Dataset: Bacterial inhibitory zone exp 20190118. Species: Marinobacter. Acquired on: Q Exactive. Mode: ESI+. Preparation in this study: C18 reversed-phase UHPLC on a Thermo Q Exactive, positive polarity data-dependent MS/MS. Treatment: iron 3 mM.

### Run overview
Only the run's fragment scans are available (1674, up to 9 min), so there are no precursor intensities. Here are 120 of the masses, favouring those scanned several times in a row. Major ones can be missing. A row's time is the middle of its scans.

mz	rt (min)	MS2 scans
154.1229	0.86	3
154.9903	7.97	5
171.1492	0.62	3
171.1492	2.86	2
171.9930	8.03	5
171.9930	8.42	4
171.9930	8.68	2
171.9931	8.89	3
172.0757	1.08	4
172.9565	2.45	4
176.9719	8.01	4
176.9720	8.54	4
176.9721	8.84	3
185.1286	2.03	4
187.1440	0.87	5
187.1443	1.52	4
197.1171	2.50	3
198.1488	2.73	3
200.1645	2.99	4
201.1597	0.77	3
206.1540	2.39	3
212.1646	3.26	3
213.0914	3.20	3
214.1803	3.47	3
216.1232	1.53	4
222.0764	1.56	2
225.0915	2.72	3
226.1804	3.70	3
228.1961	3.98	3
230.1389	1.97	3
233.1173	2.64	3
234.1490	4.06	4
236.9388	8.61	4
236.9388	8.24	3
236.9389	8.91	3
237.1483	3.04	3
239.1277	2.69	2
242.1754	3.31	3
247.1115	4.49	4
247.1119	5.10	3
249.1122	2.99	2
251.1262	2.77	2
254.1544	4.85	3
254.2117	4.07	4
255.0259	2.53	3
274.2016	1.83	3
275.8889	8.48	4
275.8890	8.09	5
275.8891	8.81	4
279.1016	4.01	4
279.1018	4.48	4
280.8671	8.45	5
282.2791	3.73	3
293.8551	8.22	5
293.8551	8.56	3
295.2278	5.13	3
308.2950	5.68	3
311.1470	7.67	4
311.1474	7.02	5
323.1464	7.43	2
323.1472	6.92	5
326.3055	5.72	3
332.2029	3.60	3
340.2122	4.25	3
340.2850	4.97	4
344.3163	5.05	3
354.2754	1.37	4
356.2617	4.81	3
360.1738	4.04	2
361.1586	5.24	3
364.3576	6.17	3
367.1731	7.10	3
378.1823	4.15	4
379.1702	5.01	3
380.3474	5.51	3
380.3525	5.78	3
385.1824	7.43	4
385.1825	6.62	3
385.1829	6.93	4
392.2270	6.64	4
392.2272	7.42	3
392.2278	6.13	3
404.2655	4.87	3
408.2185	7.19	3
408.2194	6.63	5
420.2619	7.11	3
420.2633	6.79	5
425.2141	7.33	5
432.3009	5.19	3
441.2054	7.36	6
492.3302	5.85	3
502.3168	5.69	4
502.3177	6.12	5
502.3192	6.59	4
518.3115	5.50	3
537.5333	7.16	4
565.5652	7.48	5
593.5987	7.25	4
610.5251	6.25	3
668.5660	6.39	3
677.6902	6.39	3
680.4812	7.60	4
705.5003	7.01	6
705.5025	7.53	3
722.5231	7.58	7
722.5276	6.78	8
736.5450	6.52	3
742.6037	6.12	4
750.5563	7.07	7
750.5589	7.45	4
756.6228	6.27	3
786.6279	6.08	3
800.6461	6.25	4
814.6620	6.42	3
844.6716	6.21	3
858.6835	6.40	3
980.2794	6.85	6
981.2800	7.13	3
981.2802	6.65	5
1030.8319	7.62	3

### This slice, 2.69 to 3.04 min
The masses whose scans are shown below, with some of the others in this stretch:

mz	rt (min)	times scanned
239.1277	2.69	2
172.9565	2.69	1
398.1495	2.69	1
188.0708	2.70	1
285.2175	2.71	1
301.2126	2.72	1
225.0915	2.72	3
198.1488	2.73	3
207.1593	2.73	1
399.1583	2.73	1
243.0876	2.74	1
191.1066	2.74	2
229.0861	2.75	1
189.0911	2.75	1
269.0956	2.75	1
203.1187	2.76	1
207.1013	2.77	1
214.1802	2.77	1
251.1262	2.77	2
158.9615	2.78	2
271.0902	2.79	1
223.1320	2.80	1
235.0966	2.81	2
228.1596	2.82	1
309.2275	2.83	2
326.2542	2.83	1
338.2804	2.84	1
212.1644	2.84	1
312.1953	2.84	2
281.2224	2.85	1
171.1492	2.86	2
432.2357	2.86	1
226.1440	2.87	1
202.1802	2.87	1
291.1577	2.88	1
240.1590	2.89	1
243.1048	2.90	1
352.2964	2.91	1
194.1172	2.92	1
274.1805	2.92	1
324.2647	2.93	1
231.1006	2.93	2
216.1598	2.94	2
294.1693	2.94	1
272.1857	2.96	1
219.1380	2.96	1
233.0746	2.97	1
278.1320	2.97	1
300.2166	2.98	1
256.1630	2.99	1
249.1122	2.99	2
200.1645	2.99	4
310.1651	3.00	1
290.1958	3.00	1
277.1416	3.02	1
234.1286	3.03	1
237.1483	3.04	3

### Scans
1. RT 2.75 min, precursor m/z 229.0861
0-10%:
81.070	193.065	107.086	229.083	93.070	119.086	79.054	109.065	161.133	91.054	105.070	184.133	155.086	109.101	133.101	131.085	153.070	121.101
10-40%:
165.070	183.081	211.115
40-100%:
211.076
Ion C14H13O3+, likely [M+H]+ of C14H12O3; structure open.
Fragment ions:
- 211.076 C14H11O2+ (H2O lost)
- 193.065 C14H9O+ (2 H2O lost)
- 183.081 C13H11O+ (CH2O2 lost)
- 165.070 C13H9+ (CH2O2 + H2O lost)
- 155.086 C12H11+ (C2H2O3 lost)
- 153.070 C12H9+ (C2H4O3 lost)
- 131.085 C10H11+ (C4H2O3 lost)
- 109.065 C7H9O+
- 105.070 C8H9+
- 93.070 C7H9+
- 91.054 C7H7+
- 81.070 C6H9+
- 79.054 C6H7+

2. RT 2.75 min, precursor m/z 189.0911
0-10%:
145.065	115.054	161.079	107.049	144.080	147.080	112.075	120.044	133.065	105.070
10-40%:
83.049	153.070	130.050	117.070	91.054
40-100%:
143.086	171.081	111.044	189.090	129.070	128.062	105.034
The ion is C12H13O2+.
Fragment ions:
- 189.090 C12H13O2+ precursor
- 171.081 C12H11O+ (H2O lost)
- 153.070 C12H9+ (2 H2O lost)
- 145.065 C10H9O+ (C2H4O lost)
- 143.086 C11H11+ (CH2O2 lost)
- 129.070 C10H9+ (C2H4O2 lost)
- 128.062 C10H8+•
- 117.070 C9H9+ (C3H4O2 lost)
- 115.054 C9H7+ (C3H6O2 lost)
- 111.044 C6H7O2+ (C6H6 lost)
- 107.049 C7H7O+ (C5H6O lost)
- 105.034 C7H5O+ (C5H8O lost)
- 91.054 C7H7+ (C5H6O2 lost)
- 83.049 C5H7O+

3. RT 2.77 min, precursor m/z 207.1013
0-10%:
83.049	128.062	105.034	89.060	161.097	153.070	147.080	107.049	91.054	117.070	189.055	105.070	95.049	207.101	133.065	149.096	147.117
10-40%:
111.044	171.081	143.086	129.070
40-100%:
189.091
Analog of Butylidenephthalide (CCCC=C1OC(=O)c2ccccc21); mass difference +18.0106, +H2O. Ion formula C12H15O3+. Treat the relationship as a lead only.
Fragment ions:
- 207.101 C12H15O3+ precursor
- 189.091 C12H13O2+ (H2O lost)
- 171.081 C12H11O+ (2 H2O lost)
- 161.097 C11H13O+ (CH2O2 lost)
- 153.070 C12H9+ (3 H2O lost)
- 147.080 C10H11O+ (C2H4O2 lost)
- 143.086 C11H11+ (CH2O2 + H2O lost)
- 133.065 C9H9O+ (C3H6O2 lost)
- 129.070 C10H9+ (C2H6O3 lost)
- 117.070 C9H9+ (C3H6O3 lost)
- 105.070 C8H9+
- 91.054 C7H7+

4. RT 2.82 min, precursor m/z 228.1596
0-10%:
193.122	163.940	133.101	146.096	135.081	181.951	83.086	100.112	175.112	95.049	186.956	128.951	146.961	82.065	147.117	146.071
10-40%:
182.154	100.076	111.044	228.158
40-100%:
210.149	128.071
Ion C12H22NO3+, likely [M+H]+ of C12H21NO3; structure open.
Ranked candidates for C12H21NO3 [M+H]+:
- 0.10 6-(cyclohexylamino)-6-oxohexanoic acid, O=C(O)CCCCC(=O)NC1CCCCC1
- 0.90 not listed
Fragment ions:
- 228.158 C12H22NO3+ precursor
- 210.149 C12H20NO2+ (H2O lost)
- 193.122 C12H17O2+ (H2O + NH3 lost)
- 182.154 C11H20NO+ (CH2O2 lost)
- 175.112 C12H15O+ (2 H2O + NH3 lost)
- 146.096 C10H12N+
- 135.081 C9H11O+
- 133.101 C10H13+
- 128.071 C6H10NO2+
- 111.044 C6H7O2+
- 100.112 C6H14N+
- 100.076 C5H10NO+
- 83.086 C6H11+

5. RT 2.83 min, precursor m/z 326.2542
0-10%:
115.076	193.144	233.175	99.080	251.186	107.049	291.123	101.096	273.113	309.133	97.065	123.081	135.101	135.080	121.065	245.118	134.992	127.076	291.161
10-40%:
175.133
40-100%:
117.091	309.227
[M+NH4]+ of C15H32O6; a weak lead is PPG (5), CC(O)COC(C)COC(C)COC(C)COC(C)CO or something close to it.
Ranked candidates for C15H32O6 [M+NH4]+:
- 0.33 PPG (5), CC(O)COC(C)COC(C)COC(C)COC(C)CO
- 0.22 OCCCOCCCOCCCOCCCOCCCO
- 0.06 CC(O)COCC(C)OCC(C)OCC(C)OCC(C)O (in silico)
- 0.04 CC(O)COC(C)COCC(C)OCC(C)OCC(C)O
- 0.03 CC(O)COCC(C)OC(C)COCC(C)OC(C)CO
- 0.32 not listed
Fragment ions:
- 309.227 C15H33O6+ (NH3 lost)
- 233.175 C12H25O4+
- 193.144 C9H21O4+
- 175.133 C9H19O3+
- 117.091 C6H13O2+
- 115.076 C6H11O2+
- 99.080 C6H11O+

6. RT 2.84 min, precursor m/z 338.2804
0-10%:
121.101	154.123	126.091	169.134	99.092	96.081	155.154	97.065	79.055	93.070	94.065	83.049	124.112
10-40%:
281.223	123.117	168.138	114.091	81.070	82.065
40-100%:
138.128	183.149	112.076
Ion C19H36N3O2+, likely [M+H]+ of C19H35N3O2; structure open.
Fragment ions:
- 281.223 C16H29N2O2+ (C3H7N lost)
- 183.149 C10H19N2O+
- 169.134 C9H17N2O+
- 168.138 C10H18NO+
- 154.123 C9H16NO+
- 138.128 C9H16N+
- 126.091 C7H12NO+
- 123.117 C9H15+
- 121.101 C9H13+
- 114.091 C6H12NO+
- 112.076 C6H10NO+
- 99.092 C5H11N2+
- 96.081 C6H10N+
- 82.065 C5H8N+
- 81.070 C6H9+

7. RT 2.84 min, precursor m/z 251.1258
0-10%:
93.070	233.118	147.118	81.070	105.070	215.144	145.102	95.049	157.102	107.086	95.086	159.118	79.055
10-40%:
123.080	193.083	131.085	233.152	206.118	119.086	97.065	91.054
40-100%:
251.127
Tentative composition C12H20NaO4+.
Fragment ions:
- 251.127 C12H20NaO4+ precursor
- 193.083 C9H14NaO3+ (C3H6O lost)
- 159.118 C12H15+
- 157.102 C12H13+
- 147.118 C11H15+
- 145.102 C11H13+
- 131.085 C10H11+
- 119.086 C9H11+
- 107.086 C8H11+
- 105.070 C8H9+
- 97.065 C6H9O+
- 95.086 C7H11+
- 95.049 C6H7O+
- 93.070 C7H9+
- 91.054 C7H7+
- 81.070 C6H9+
- 79.055 C6H7+

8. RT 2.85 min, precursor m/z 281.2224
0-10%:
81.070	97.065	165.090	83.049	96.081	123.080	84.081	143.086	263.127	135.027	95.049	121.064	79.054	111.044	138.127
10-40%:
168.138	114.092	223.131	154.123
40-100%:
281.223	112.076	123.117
The ion is C16H29N2O2+.
Fragment ions:
- 281.223 C16H29N2O2+ precursor
- 168.138 C10H18NO+
- 154.123 C9H16NO+
- 143.086 C11H11+
- 123.117 C9H15+
- 114.092 C6H12NO+
- 112.076 C6H10NO+
- 97.065 C6H9O+
- 96.081 C6H10N+
- 84.081 C5H10N+
- 83.049 C5H7O+
- 81.070 C6H9+

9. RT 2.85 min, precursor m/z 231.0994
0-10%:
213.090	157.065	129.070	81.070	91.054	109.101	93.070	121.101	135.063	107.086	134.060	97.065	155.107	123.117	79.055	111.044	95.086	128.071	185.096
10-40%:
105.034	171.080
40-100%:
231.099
Tentative composition C12H16NaO3+.
Fragment ions:
- 231.099 C12H16NaO3+ precursor
- 171.080 C12H11O+
- 157.065 C11H9O+
- 155.107 C9H15O2+ (C3HNaO lost)
- 129.070 C10H9+
- 123.117 C9H15+
- 121.101 C9H13+
- 111.044 C6H7O2+
- 109.101 C8H13+
- 107.086 C8H11+
- 105.034 C7H5O+
- 97.065 C6H9O+
- 95.086 C7H11+
- 93.070 C7H9+
- 91.054 C7H7+
- 81.070 C6H9+
- 79.055 C6H7+

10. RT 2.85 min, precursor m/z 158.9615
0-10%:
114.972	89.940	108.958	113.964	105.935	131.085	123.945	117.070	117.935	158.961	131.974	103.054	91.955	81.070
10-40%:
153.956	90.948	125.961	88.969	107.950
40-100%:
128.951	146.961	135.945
Reads as salt cluster ion.

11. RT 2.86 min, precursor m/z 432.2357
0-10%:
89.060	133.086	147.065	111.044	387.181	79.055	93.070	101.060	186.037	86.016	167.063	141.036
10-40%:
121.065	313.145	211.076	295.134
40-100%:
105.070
Tentative composition C24H34NO6+.
Ranked candidates for C24H30O6 [M+NH4]+:
- 0.11 Cc1ccc(C2OC3COC(c4ccc(C(C)C)cc4)OC3C(C(O)CO)O2)cc1 (in silico)
- 0.89 not listed
Fragment ions:
- 387.181 C22H27O6+ (C2H7N lost)
- 313.145 C19H21O4+
- 211.076 C14H11O2+
- 147.065 C6H11O4+
- 121.065 C8H9O+
- 111.044 C6H7O2+
- 105.070 C8H9+
- 79.055 C6H7+

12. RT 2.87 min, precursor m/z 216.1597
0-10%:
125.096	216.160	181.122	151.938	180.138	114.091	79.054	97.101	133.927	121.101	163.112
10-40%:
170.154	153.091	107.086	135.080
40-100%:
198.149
Ion C11H22NO3+, likely [M+H]+ of C11H21NO3; structure open.
Ranked candidates for C11H21NO3 [M+H]+:
- 0.19 CN(C)C(=O)CCCCCCCC(=O)O (in silico)
- 0.81 not listed
Fragment ions:
- 216.160 C11H22NO3+ precursor
- 198.149 C11H20NO2+ (H2O lost)
- 170.154 C10H20NO+ (CH2O2 lost)
- 153.091 C9H13O2+
- 135.080 C9H11O+
- 125.096 C8H13O+ (C3H9NO2 lost)
- 107.086 C8H11+

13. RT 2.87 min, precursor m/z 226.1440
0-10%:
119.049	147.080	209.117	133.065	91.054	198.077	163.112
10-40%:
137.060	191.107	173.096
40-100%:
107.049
The ion is C12H20NO3+.
Fragment ions:
- 191.107 C12H15O2+ (H2O + NH3 lost)
- 173.096 C12H13O+ (2 H2O + NH3 lost)
- 137.060 C8H9O2+ (C4H11NO lost)
- 119.049 C8H7O+
- 107.049 C7H7O+

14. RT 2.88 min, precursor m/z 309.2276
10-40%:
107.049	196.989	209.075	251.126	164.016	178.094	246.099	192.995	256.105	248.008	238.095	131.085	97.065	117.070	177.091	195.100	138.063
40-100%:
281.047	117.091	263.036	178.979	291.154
Elutes with scan 5, and together they fit one molecule, C15H32O6, as [M+NH4]+ there and [M+H]+ here. The ion is then C15H33O6+.

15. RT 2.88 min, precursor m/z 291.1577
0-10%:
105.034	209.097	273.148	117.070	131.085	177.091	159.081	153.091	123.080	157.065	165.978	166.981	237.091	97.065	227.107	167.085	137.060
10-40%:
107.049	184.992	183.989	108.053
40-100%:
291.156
Ion C15H24NaO4+, likely [M+Na]+ of C15H24O4; structure open. This scan alone may not settle the call.
Fragment ions:
- 291.156 C15H24NaO4+ precursor
- 273.148 C15H22NaO3+ (H2O lost)
- 177.091 C11H13O2+
- 167.085 C13H11+
- 159.081 C11H11O+
- 157.065 C11H9O+
- 153.091 C9H13O2+
- 137.060 C8H9O2+
- 131.085 C10H11+
- 117.070 C9H9+
- 107.049 C7H7O+
- 105.034 C7H5O+
- 97.065 C6H9O+

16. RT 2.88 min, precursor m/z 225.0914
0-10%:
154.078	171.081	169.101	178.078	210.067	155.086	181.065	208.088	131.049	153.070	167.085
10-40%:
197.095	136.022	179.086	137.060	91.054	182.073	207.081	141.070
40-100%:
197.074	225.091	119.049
The ion is C15H13O2+.
Ranked candidates for C15H12O2 [M+H]+:
- 0.04 S-dalbergione, C=CC(C1=CC(=O)C=CC1=O)c1ccccc1
- 0.04 CC1=CC(=O)C(C=Cc2ccccc2)=CC1=O
- 0.03 2-methyl-5-(1-phenylethenyl)cyclohexa-2,5-diene-1,4-dione, C=C(C1=CC(=O)C(C)=CC1=O)c1ccccc1
- 0.89 not listed
Fragment ions:
- 225.091 C15H13O2+ precursor
- 207.081 C15H11O+ (H2O lost)
- 197.095 C14H13O+ (CO lost)
- 182.073 C13H10O+•
- 181.065 C13H9O+ (C2H4O lost)
- 179.086 C14H11+ (CH2O2 lost)
- 171.081 C12H11O+ (C3H2O lost)
- 169.101 C13H13+ (C2O2 lost)
- 155.086 C12H11+ (C3H2O2 lost)
- 141.070 C11H9+ (C4H4O2 lost)
- 137.060 C8H9O2+ (C7H4 lost)
- 131.049 C9H7O+ (C6H6O lost)
- 119.049 C8H7O+
- 91.054 C7H7+

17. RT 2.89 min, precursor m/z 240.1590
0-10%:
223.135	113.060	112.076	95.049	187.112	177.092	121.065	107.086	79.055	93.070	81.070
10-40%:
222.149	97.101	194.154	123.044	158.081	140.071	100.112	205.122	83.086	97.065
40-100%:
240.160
The ion is C13H22NO3+.
Fragment ions:
- 240.160 C13H22NO3+ precursor
- 222.149 C13H20NO2+ (H2O lost)
- 205.122 C13H17O2+ (H2O + NH3 lost)
- 194.154 C12H20NO+ (CH2O2 lost)
- 187.112 C13H15O+ (2 H2O + NH3 lost)
- 177.092 C11H13O2+
- 158.081 C7H12NO3+ (C6H10 lost)
- 140.071 C7H10NO2+
- 123.044 C7H7O2+
- 121.065 C8H9O+
- 113.060 C6H9O2+
- 112.076 C6H10NO+
- 107.086 C8H11+
- 100.112 C6H14N+
- 97.101 C7H13+
- 97.065 C6H9O+
- 95.049 C6H7O+
- 93.070 C7H9+
- 83.086 C6H11+
- 81.070 C6H9+
- 79.055 C6H7+

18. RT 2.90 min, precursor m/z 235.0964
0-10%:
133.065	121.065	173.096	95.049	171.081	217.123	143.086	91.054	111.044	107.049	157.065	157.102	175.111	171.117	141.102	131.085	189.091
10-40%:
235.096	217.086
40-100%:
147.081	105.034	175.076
Ion C13H15O4+, likely [M+H]+ of C13H14O4; structure open.
Fragment ions:
- 235.096 C13H15O4+ precursor
- 217.086 C13H13O3+ (H2O lost)
- 175.076 C11H11O2+ (C2H4O2 lost)
- 147.081 C10H11O+ (C3H4O3 lost)
- 105.034 C7H5O+

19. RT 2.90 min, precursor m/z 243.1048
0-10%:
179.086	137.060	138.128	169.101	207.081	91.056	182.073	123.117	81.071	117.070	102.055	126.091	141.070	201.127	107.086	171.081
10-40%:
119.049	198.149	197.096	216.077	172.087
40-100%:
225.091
Low-mass fragments fit 123.117 C9H15+.

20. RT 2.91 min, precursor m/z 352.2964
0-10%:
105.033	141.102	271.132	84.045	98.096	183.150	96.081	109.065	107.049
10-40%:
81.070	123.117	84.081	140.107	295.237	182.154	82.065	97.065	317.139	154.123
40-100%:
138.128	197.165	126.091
Ion C20H38N3O2+, likely [M+H]+ of C20H37N3O2; structure open.
Fragment ions:
- 295.237 C17H31N2O2+ (C3H7N lost)
- 197.165 C11H21N2O+
- 183.150 C10H19N2O+
- 182.154 C11H20NO+
- 154.123 C9H16NO+
- 141.102 C7H13N2O+
- 140.107 C8H14NO+
- 138.128 C9H16N+
- 126.091 C7H12NO+
- 123.117 C9H15+
- 109.065 C7H9O+
- 107.049 C7H7O+
- 105.033 C7H5O+
- 98.096 C6H12N+
- 97.065 C6H9O+
- 96.081 C6H10N+
- 84.081 C5H10N+
- 84.045 C4H6NO+
- 82.065 C5H8N+
- 81.070 C6H9+

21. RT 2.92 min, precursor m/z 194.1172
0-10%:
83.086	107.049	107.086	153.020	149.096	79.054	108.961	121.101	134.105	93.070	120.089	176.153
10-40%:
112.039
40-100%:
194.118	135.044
Ion C11H16NO2+, likely [M+H]+ of C11H15NO2; structure open.
Ranked candidates for C11H15NO2 [M+H]+:
- 0.42 N-cyclohexylfuran-2-carboxamide, O=C(NC1CCCCC1)c1ccco1
- 0.58 not listed
Fragment ions:
- 194.118 C11H16NO2+ precursor
- 135.044 C8H7O2+ (C3H9N lost)
- 112.039 C5H6NO2+ (C6H10 lost)
- 107.086 C8H11+ (C3H5NO2 lost)
- 107.049 C7H7O+ (C4H9NO lost)
- 83.086 C6H11+

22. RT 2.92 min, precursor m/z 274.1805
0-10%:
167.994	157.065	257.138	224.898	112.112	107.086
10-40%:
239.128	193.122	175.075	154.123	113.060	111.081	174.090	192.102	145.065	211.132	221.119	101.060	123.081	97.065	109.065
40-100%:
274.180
Ion C17H24NO2+, likely [M+H]+ of C17H23NO2; structure open.
Fragment ions:
- 274.180 C17H24NO2+ precursor
- 193.122 C12H17O2+ (C5H7N lost)
- 192.102 C11H14NO2+ (C6H10 lost)
- 175.075 C11H11O2+ (C6H13N lost)
- 157.065 C11H9O+
- 154.123 C9H16NO+
- 145.065 C10H9O+
- 113.060 C6H9O2+
- 112.112 C7H14N+
- 111.081 C7H11O+
- 109.065 C7H9O+
- 107.086 C8H11+
- 101.060 C5H9O2+
- 97.065 C6H9O+

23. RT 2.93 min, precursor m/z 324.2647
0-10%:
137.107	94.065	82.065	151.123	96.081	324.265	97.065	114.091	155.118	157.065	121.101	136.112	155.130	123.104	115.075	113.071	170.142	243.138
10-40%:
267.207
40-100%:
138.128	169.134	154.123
Tentative composition C18H34N3O2+.
Fragment ions:
- 324.265 C18H34N3O2+ precursor
- 267.207 C15H27N2O2+ (C3H7N lost)
- 169.134 C9H17N2O+
- 154.123 C9H16NO+
- 138.128 C9H16N+
- 137.107 C8H13N2+
- 94.065 C6H8N+
- 82.065 C5H8N+

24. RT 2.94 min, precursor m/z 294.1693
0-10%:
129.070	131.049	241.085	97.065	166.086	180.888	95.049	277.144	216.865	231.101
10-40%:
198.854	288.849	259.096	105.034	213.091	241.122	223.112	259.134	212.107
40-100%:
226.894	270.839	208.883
Tentative composition C14H25NNaO4+. This ion alone may not settle the call. Some main peaks are unassigned, so the spectrum may be mixed.

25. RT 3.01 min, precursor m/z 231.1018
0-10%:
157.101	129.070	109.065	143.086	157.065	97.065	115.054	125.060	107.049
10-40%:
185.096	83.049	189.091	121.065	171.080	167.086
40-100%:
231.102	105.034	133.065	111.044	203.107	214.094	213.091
The ion is C14H15O3+.
Fragment ions:
- 231.102 C14H15O3+ precursor
- 213.091 C14H13O2+ (H2O lost)
- 203.107 C13H15O2+ (CO lost)
- 189.091 C12H13O2+ (C2H2O lost)
- 185.096 C13H13O+ (CH2O2 lost)
- 171.080 C12H11O+ (C2H4O2 lost)
- 167.086 C13H11+ (CH2O2 + H2O lost)
- 157.101 C12H13+ (C2H2O3 lost)
- 157.065 C11H9O+ (C3H6O2 lost)
- 143.086 C11H11+ (C3H4O3 lost)
- 133.065 C9H9O+ (C5H6O2 lost)
- 129.070 C10H9+
- 125.060 C7H9O2+
- 121.065 C8H9O+
- 115.054 C9H7+
- 111.044 C6H7O2+
- 109.065 C7H9O+
- 107.049 C7H7O+
- 105.034 C7H5O+
- 97.065 C6H9O+
- 83.049 C5H7O+

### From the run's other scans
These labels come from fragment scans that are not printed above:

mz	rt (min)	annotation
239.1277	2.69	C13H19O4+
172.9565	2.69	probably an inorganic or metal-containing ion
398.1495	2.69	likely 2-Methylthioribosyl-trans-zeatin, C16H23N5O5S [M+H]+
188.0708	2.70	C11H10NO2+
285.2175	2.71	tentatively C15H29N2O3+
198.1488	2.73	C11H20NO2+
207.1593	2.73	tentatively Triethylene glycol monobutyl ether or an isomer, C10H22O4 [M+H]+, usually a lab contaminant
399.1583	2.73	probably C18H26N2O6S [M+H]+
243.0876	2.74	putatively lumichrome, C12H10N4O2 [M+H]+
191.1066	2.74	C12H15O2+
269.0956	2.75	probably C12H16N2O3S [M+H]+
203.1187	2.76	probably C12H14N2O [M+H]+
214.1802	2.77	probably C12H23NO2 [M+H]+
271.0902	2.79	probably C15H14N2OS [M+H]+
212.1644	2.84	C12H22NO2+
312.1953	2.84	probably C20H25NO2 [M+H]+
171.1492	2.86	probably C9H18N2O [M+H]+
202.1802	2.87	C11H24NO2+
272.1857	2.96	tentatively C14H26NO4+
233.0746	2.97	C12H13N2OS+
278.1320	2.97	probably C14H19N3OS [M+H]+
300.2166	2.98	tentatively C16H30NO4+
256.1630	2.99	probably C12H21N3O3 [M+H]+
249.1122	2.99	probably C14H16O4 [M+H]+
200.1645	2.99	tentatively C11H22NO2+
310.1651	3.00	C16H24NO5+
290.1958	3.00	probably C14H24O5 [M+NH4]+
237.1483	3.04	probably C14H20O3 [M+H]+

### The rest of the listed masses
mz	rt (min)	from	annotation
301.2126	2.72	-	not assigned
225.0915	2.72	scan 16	C15H13O2+
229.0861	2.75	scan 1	probably C14H12O3 [M+H]+
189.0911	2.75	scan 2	C12H13O2+
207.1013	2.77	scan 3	C12H15O3+
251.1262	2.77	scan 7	tentatively C12H20NaO4+
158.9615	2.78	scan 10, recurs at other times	probably a salt cluster ion (perhaps background, or a peak's tail)
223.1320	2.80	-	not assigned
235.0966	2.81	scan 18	probably C13H14O4 [M+H]+
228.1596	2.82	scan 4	probably C12H21NO3 [M+H]+
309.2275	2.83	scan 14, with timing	probably [M+H]+ of the molecule that gives 326.2542 (tentatively PPG (5) or an isomer), usually a lab contaminant
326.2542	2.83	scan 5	tentatively PPG (5) or an isomer, C15H32O6 [M+NH4]+, usually a lab contaminant
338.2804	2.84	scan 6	probably C19H35N3O2 [M+H]+
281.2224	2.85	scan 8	C16H29N2O2+
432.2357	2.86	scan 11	tentatively C24H34NO6+
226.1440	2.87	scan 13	C12H20NO3+
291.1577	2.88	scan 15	probably C15H24O4 [M+Na]+
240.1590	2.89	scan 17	C13H22NO3+
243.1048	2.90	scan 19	not assigned
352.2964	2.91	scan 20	probably C20H37N3O2 [M+H]+
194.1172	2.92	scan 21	probably C11H15NO2 [M+H]+
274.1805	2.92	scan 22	probably C17H23NO2 [M+H]+
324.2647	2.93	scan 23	tentatively C18H34N3O2+
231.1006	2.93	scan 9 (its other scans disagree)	tentatively C12H16NaO3+
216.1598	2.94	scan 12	probably C11H21NO3 [M+H]+
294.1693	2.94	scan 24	tentatively C14H25NNaO4+ (the spectrum may be mixed)
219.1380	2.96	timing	probably [M+H-H2O]+ of the molecule that gives 237.1483 (C14H20O3)
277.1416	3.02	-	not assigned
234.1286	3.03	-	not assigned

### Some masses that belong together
- At 2.83 min, 2 masses probably come from one molecule, tentatively PPG (5) or an isomer (C15H32O6), usually a lab contaminant: 326.2542 [M+NH4]+ and 309.2275 [M+H]+.
- At 3.04 min, 2 masses probably come from one molecule, C14H20O3: 237.1483 [M+H]+ and 219.1380 [M+H-H2O]+.